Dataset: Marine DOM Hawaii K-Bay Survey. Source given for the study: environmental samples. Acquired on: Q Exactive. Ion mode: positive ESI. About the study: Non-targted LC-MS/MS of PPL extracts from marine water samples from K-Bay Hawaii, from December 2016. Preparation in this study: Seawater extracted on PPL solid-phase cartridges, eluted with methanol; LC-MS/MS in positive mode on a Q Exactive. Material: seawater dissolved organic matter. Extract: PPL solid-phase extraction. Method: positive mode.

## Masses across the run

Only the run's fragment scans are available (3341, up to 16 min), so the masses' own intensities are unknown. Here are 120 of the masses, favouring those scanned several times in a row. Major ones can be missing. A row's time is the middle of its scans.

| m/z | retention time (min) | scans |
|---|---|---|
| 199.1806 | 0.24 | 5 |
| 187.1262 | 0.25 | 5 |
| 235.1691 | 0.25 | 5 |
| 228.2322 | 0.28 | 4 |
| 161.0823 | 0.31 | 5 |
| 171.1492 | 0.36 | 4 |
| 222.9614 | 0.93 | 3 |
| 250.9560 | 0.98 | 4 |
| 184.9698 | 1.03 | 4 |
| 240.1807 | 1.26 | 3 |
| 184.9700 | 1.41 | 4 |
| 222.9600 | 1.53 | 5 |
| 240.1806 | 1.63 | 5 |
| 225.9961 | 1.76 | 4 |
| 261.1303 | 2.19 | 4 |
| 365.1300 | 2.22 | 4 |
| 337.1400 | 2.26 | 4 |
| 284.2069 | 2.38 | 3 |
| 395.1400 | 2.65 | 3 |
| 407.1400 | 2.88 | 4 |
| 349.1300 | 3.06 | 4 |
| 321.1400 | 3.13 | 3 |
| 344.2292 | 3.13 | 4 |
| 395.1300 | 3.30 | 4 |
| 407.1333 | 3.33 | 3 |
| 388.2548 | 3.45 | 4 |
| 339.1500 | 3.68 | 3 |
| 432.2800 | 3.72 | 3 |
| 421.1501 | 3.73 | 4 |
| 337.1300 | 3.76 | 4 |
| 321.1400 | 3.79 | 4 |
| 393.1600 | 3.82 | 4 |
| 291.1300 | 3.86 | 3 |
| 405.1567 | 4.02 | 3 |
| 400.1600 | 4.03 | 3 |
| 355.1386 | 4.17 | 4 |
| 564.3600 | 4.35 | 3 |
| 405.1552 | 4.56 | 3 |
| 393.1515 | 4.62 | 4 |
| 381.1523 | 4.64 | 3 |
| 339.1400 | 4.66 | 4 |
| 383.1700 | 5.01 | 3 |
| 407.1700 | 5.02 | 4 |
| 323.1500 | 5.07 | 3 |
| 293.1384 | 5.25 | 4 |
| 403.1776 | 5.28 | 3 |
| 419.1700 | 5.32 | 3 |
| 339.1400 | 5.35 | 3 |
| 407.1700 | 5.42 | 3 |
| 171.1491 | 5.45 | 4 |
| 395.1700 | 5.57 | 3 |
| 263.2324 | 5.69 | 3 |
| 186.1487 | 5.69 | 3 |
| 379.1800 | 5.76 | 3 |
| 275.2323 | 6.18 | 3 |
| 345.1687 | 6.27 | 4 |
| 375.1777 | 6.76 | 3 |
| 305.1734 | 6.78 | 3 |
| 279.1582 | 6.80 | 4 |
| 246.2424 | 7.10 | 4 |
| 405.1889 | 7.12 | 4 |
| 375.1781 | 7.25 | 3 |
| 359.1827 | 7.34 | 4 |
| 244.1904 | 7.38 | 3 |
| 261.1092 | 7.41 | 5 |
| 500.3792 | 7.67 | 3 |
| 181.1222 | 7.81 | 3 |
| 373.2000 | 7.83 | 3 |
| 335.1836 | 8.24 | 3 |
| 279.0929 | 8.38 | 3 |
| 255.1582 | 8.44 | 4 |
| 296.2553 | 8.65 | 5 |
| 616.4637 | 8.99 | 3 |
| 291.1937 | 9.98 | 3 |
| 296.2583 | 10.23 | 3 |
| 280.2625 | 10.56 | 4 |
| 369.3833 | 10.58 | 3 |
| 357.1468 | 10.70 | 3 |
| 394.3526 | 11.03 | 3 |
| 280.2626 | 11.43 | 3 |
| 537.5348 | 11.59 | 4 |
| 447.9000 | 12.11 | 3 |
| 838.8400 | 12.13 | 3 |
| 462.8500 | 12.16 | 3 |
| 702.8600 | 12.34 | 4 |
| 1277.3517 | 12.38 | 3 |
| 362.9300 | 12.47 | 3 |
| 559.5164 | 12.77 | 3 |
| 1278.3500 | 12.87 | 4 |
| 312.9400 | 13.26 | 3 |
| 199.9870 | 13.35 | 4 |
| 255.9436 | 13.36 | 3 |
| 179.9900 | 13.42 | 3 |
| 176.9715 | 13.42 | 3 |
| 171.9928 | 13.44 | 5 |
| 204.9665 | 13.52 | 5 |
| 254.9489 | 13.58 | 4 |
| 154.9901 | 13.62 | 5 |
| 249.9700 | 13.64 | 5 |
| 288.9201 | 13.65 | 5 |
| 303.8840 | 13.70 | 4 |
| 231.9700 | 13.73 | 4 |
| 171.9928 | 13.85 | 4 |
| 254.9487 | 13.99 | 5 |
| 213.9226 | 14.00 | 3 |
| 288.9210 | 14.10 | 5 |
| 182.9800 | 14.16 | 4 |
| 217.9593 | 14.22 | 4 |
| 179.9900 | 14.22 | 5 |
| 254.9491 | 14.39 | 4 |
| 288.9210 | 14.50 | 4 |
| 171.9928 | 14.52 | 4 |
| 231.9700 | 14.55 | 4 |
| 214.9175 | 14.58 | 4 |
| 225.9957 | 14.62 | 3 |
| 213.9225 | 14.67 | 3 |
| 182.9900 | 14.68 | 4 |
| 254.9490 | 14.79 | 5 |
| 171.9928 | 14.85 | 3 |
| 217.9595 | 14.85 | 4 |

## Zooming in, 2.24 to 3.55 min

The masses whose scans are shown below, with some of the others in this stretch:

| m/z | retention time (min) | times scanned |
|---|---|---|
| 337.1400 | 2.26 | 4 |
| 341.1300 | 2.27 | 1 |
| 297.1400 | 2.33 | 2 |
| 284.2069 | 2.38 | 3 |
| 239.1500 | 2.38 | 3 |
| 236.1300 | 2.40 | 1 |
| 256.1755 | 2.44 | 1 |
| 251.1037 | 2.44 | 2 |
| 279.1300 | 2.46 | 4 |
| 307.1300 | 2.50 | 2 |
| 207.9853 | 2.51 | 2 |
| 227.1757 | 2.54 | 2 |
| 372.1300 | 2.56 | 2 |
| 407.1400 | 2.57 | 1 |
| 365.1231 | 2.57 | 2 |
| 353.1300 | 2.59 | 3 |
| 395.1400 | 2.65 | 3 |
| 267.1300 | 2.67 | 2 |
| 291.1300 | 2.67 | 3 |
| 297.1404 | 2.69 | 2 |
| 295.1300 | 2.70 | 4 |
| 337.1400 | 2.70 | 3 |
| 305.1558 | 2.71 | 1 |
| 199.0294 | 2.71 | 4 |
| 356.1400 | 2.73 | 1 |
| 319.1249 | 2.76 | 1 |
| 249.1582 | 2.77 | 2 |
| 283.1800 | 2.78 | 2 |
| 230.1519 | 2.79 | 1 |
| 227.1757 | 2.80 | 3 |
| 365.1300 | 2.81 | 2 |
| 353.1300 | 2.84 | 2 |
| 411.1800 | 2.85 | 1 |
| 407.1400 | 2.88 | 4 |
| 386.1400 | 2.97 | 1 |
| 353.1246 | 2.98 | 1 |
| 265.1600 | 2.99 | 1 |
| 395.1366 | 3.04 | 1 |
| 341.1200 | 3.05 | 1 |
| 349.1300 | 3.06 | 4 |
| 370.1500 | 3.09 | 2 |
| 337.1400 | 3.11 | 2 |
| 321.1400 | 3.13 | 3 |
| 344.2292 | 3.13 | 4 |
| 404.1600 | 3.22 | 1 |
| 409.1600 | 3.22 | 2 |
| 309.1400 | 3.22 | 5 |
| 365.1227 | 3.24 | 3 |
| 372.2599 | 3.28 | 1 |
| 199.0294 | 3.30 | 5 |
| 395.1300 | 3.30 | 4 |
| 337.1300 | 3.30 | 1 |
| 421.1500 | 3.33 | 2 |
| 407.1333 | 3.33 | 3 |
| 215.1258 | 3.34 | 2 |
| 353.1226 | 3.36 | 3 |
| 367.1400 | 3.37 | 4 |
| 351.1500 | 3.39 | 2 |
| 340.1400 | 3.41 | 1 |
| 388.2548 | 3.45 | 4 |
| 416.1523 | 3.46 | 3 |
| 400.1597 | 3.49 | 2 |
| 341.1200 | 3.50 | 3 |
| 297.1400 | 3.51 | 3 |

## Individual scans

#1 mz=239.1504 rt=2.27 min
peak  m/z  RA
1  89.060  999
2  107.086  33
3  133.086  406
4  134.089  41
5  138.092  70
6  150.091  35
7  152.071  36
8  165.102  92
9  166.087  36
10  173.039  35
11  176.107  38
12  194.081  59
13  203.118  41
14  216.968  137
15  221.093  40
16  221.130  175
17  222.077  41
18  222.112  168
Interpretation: Likely pentaethylene glycol, OCCOCCOCCOCCOCCO (C10H22O6, [M+H]+). Estimated probability 0.74. Class: Organooxygen compounds.
Ranked candidates for C10H22O6 [M+H]+:
  74% pentaethylene glycol, OCCOCCOCCOCCOCCO
  26% none of these
Annotated peaks:
  133.086: C6H13O3+ (*CCOCCOCCO)
  89.060: C4H9O2+ (*CCOCCO)

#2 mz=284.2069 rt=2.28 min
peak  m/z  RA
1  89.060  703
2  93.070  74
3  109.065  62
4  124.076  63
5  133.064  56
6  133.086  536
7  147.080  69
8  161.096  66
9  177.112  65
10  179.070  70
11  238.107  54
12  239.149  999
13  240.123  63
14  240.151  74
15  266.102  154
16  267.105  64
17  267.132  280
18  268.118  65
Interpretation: C12H30NO6+; most likely C12H26O6 as [M+NH4]+. No structure assigned. This scan alone may not settle the call. Estimated probability 0.85.
Annotated peaks:
  239.149: C10H23O6+ (C2H7N lost)
  147.080: C10H11O+
  133.086: C6H13O3+
  133.064: C9H9O+
  109.065: C7H9O+
  93.070: C7H9+
  89.060: C4H9O2+

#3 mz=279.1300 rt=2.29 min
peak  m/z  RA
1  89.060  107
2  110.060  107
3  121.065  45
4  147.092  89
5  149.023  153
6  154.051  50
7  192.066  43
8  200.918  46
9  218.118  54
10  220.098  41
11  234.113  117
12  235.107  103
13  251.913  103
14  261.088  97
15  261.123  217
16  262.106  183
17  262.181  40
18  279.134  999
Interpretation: Small ions: 89.060 C4H9O2+. Often a marker: 89.060 (polyethylene glycol unit); isomers are possible.

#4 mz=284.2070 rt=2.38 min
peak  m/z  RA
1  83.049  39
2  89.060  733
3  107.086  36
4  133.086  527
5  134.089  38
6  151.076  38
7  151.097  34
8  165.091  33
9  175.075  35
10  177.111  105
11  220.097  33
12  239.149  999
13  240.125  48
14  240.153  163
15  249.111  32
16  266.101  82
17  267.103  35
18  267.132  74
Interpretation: Tentatively 3,6,9,12,15-Pentaoxaheptadecan-1-ol, CCOCCOCCOCCOCCOCCO (C12H26O6, [M+NH4]+). Estimated probability 0.52.
Ranked candidates for C12H26O6 [M+NH4]+:
  52% 3,6,9,12,15-Pentaoxaheptadecan-1-ol, CCOCCOCCOCCOCCOCCO
  48% none of these
Annotated peaks:
  239.149: C10H23O6+ (C2H7N lost)
  133.086: C6H13O3+
  89.060: C4H9O2+

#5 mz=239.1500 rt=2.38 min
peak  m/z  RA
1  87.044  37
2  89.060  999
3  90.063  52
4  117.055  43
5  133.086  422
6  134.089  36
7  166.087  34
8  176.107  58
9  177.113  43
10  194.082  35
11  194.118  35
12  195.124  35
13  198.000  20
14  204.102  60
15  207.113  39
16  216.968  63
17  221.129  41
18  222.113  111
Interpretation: Likely pentaethylene glycol, OCCOCCOCCOCCOCCO (C10H22O6, [M+H]+). Estimated probability 0.76. Class: Organooxygen compounds. This scan alone may not settle the call.
Ranked candidates for C10H22O6 [M+H]+:
  76% pentaethylene glycol, OCCOCCOCCOCCOCCO
  24% none of these
Annotated peaks:
  177.113: C8H17O4+ (*CCOCCOCCOCCO)
  133.086: C6H13O3+ (*CCOCCOCCO)
  117.055: C5H9O3+
  89.060: C4H9O2+ (*CCOCCO)

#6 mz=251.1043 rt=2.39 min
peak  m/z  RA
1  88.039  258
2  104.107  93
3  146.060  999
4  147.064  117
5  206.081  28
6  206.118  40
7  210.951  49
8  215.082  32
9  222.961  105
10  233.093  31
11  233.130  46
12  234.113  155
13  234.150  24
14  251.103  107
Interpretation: Ion formula probably C12H15N2O4+. Estimated probability 0.79.
Annotated peaks:
  251.103: C12H15N2O4+ (precursor)
  146.060: C9H8NO+
  88.039: C3H6NO2+

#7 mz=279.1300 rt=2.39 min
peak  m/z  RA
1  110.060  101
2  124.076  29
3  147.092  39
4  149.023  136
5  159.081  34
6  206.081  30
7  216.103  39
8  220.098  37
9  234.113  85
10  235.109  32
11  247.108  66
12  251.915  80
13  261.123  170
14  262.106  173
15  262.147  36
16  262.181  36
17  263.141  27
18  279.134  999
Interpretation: Unknown.

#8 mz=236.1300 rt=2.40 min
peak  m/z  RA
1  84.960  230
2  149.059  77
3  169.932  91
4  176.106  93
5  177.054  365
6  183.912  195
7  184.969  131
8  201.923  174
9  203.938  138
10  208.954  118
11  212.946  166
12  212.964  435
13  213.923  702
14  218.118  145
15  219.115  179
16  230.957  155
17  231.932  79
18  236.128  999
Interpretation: No annotation.

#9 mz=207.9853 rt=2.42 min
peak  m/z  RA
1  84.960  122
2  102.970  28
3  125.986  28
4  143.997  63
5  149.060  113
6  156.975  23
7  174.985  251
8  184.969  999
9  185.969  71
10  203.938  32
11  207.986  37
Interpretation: Likely inorganic or metal-containing ion. Estimated probability 0.80.

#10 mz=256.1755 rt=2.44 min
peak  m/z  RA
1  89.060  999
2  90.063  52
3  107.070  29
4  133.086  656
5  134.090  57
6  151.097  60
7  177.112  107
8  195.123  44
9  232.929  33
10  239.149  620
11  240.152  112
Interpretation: Comes out with scan 1, and the two masses fit one molecule, C10H22O6, as [M+H]+ there and [M+NH4]+ here. Best structure, with high confidence: pentaethylene glycol, OCCOCCOCCOCCOCCO (C10H22O6, [M+NH4]+). Estimated probability 0.91. Class: Organooxygen compounds.
Ranked candidates for C10H22O6 [M+NH4]+:
  91% pentaethylene glycol, OCCOCCOCCOCCOCCO
  9% none of these
Annotated peaks:
  239.149: C10H23O6+ (NH3 lost)
  195.123: C8H19O5+ (*OCCOCCOCCOCCO)
  177.112: C8H17O4+ (*CCOCCOCCOCCO)
  151.097: C6H15O4+ (*OCCOCCOCCO)
  133.086: C6H13O3+ (*CCOCCOCCO)
  89.060: C4H9O2+ (*CCOCCO)

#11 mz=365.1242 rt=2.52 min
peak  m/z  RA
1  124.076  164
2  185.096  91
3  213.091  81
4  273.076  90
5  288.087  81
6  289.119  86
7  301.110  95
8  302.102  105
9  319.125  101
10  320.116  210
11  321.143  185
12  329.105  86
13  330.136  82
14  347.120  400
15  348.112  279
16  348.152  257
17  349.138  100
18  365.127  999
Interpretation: Neutral losses: 2 H2O to 329.105.

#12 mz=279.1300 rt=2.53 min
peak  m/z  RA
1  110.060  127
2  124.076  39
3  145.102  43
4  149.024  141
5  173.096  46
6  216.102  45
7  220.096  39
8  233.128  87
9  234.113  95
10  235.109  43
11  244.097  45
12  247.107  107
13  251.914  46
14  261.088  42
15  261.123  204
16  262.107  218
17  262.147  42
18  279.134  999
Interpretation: No annotation.

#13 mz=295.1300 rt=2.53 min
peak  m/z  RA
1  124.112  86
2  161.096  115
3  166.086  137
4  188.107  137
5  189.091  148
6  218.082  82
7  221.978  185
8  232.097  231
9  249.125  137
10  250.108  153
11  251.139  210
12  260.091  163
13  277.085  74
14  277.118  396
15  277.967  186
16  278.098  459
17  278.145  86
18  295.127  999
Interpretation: Probably not a sample metabolite as such: calcium adduct ion, CaC11H24N2O3Na+. Estimated probability 0.60.

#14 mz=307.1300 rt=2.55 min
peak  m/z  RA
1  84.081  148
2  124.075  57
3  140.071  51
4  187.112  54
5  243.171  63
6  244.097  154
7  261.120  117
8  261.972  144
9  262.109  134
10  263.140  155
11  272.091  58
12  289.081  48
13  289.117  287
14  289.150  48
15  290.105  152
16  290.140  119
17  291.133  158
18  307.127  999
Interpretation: Probably not a sample metabolite as such: calcium adduct ion, CaC12H24N2O3Na+. Estimated probability 0.60.

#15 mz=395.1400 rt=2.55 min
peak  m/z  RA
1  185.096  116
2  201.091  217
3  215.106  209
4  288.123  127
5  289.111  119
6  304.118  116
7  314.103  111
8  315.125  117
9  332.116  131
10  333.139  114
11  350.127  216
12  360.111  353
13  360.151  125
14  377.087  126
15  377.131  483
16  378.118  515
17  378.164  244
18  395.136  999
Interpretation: Probably not a sample metabolite as such: calcium adduct ion, CaC13H29N3O6S+. This scan alone may not settle the call. Estimated probability 0.69.

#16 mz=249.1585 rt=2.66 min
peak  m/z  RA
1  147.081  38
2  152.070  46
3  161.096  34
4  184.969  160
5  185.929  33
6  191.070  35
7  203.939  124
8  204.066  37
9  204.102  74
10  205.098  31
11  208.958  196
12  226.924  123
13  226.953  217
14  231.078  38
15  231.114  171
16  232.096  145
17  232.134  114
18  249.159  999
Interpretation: Ion formula probably C12H22N2NaO2+. Another ion of the same compound would help confirm this.

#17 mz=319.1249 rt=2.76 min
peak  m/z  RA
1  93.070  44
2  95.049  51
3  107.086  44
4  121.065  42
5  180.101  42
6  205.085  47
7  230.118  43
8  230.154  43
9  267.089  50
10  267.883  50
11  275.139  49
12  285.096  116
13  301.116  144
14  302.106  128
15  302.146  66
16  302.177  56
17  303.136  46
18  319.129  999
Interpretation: Neutral losses: H2O to 301.116. Small ions: 107.086 C8H11+, 93.070 C7H9+.

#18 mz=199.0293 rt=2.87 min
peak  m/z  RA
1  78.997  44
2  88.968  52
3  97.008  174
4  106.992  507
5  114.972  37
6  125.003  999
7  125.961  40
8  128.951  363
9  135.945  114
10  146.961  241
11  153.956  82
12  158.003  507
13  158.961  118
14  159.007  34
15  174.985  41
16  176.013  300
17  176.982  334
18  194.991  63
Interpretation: Likely inorganic or metal-containing ion. This scan alone may not settle the call. Estimated probability 0.78.

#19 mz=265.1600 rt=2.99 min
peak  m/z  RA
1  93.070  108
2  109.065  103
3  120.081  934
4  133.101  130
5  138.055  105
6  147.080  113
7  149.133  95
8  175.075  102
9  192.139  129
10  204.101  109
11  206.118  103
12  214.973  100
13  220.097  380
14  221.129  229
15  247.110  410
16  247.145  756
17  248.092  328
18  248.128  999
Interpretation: Small ions: 133.101 C10H13+, 93.070 C7H9+.

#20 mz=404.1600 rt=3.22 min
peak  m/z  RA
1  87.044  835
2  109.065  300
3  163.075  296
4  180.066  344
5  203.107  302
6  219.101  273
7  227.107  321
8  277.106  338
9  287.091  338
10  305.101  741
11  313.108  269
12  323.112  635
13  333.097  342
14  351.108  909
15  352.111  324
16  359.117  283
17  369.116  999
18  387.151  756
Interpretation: Small ions: 87.044 C4H7O2+.

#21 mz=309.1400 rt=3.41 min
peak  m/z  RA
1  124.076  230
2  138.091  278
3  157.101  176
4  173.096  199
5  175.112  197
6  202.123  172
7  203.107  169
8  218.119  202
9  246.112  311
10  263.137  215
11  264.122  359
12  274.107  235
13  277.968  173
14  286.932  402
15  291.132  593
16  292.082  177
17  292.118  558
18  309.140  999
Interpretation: Probably not a sample metabolite as such: calcium adduct ion, CaC12H29O4S+. Estimated probability 0.53.

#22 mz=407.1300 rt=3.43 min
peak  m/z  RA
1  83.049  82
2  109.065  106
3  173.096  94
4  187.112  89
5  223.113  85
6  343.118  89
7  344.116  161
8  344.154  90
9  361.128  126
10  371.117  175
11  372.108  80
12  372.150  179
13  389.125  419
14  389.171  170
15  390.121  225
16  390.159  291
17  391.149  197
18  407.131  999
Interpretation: Ion formula probably C18H24NaO9+. This scan alone may not settle the call.

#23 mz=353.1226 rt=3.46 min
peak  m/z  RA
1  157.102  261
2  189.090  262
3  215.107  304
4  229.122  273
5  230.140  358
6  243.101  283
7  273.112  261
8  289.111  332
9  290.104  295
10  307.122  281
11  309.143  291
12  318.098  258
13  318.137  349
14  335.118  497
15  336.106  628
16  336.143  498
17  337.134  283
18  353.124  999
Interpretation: Ion formula probably C17H21O8+. This scan alone may not settle the call.

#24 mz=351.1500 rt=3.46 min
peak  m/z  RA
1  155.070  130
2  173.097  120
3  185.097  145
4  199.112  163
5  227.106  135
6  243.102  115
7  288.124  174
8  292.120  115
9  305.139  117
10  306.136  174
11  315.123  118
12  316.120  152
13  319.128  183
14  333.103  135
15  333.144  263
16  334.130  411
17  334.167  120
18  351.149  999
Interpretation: Not annotated.

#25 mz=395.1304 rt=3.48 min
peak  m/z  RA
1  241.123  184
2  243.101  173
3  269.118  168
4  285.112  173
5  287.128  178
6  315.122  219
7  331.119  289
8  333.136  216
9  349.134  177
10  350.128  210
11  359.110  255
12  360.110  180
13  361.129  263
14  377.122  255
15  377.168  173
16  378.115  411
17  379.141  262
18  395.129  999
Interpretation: Likely metal adduct ion. Estimated probability 0.71.

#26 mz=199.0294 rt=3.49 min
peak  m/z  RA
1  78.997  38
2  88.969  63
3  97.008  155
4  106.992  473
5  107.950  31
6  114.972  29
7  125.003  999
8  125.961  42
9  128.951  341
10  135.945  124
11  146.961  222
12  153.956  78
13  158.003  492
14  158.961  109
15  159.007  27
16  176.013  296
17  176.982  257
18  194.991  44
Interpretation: Likely inorganic or metal-containing ion. This scan alone may not settle the call. Estimated probability 0.78.

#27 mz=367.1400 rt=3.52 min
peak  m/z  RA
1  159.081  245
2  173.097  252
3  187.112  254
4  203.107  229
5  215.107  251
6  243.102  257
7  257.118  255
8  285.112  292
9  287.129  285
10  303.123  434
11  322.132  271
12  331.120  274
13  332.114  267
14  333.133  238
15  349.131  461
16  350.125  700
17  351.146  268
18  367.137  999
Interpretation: Probably not a sample metabolite as such: calcium adduct ion, CaC15H28O6Na+. Estimated probability 0.61.

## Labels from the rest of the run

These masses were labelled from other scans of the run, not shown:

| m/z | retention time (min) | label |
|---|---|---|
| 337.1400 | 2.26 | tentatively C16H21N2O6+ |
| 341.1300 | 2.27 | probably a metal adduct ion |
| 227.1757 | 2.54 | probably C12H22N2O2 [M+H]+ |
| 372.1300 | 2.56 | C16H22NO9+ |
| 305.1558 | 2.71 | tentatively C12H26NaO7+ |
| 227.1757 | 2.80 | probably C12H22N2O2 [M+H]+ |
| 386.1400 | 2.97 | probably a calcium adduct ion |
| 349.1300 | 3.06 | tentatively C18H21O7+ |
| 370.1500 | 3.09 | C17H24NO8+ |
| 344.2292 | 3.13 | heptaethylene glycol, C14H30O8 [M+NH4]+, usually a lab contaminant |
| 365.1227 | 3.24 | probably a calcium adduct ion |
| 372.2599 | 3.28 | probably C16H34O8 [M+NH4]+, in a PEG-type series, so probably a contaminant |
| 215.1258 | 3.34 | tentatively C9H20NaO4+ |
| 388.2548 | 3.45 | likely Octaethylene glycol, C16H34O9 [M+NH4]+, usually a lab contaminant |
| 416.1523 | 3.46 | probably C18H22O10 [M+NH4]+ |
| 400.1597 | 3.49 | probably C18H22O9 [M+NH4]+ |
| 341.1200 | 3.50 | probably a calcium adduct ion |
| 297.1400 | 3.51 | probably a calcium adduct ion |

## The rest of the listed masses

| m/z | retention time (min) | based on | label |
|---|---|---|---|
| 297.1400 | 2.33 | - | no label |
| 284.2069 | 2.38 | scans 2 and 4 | tentatively 3,6,9,12,15-Pentaoxaheptadecan-1-ol, C12H26O6 [M+NH4]+, usually a lab contaminant |
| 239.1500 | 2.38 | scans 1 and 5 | likely pentaethylene glycol, C10H22O6 [M+H]+, usually a lab contaminant |
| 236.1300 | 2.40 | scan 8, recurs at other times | no label (perhaps background, or a peak's tail) |
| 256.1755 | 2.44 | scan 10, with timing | probably [M+NH4]+ of the molecule that gives 239.1500 (likely pentaethylene glycol), usually a lab contaminant |
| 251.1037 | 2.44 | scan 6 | tentatively C12H15N2O4+ |
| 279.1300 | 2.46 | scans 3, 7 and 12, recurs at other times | no label (perhaps background, or a peak's tail) |
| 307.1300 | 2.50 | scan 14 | probably a calcium adduct ion |
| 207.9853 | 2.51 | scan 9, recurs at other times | probably an inorganic or metal-containing ion (perhaps background, or a peak's tail) |
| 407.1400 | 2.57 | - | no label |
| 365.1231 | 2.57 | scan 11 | no label |
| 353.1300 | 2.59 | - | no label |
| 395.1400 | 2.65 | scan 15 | probably a calcium adduct ion |
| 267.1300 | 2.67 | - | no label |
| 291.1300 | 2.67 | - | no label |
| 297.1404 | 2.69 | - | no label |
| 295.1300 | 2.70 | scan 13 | probably a calcium adduct ion |
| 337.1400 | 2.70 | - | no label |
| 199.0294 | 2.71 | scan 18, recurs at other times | probably an inorganic or metal-containing ion (perhaps background, or a peak's tail) |
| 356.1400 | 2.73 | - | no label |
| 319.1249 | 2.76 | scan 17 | no label |
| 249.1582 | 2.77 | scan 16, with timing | probably [M+Na]+ of the molecule that gives 227.1757 (C12H22N2O2) |
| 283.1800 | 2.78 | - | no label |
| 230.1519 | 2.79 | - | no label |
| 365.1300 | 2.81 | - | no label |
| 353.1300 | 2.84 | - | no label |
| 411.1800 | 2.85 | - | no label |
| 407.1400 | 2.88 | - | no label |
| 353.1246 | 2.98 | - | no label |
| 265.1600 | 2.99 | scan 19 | no label |
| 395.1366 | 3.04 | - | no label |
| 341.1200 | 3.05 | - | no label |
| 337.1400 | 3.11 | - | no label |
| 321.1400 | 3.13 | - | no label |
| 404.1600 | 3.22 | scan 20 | no label |
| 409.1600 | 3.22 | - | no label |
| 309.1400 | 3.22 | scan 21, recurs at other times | probably a calcium adduct ion (perhaps background, or a peak's tail) |
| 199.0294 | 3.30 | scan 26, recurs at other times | probably an inorganic or metal-containing ion (perhaps background, or a peak's tail) |
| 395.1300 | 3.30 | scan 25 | probably a metal adduct ion |
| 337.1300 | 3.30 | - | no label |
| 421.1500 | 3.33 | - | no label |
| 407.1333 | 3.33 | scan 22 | tentatively C18H24NaO9+ |
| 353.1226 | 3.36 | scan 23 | tentatively C17H21O8+ |
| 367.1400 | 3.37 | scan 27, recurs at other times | probably a calcium adduct ion (perhaps background, or a peak's tail) |
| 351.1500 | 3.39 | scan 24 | no label |
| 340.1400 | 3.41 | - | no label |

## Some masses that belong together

- At 2.38 min, 2 masses probably come from one molecule, likely pentaethylene glycol (C10H22O6), usually a lab contaminant: 239.1500 [M+H]+ and 256.1755 [M+NH4]+.
- At 2.80 min, 2 masses probably come from one molecule, C12H22N2O2: 227.1757 [M+H]+ and 249.1582 [M+Na]+.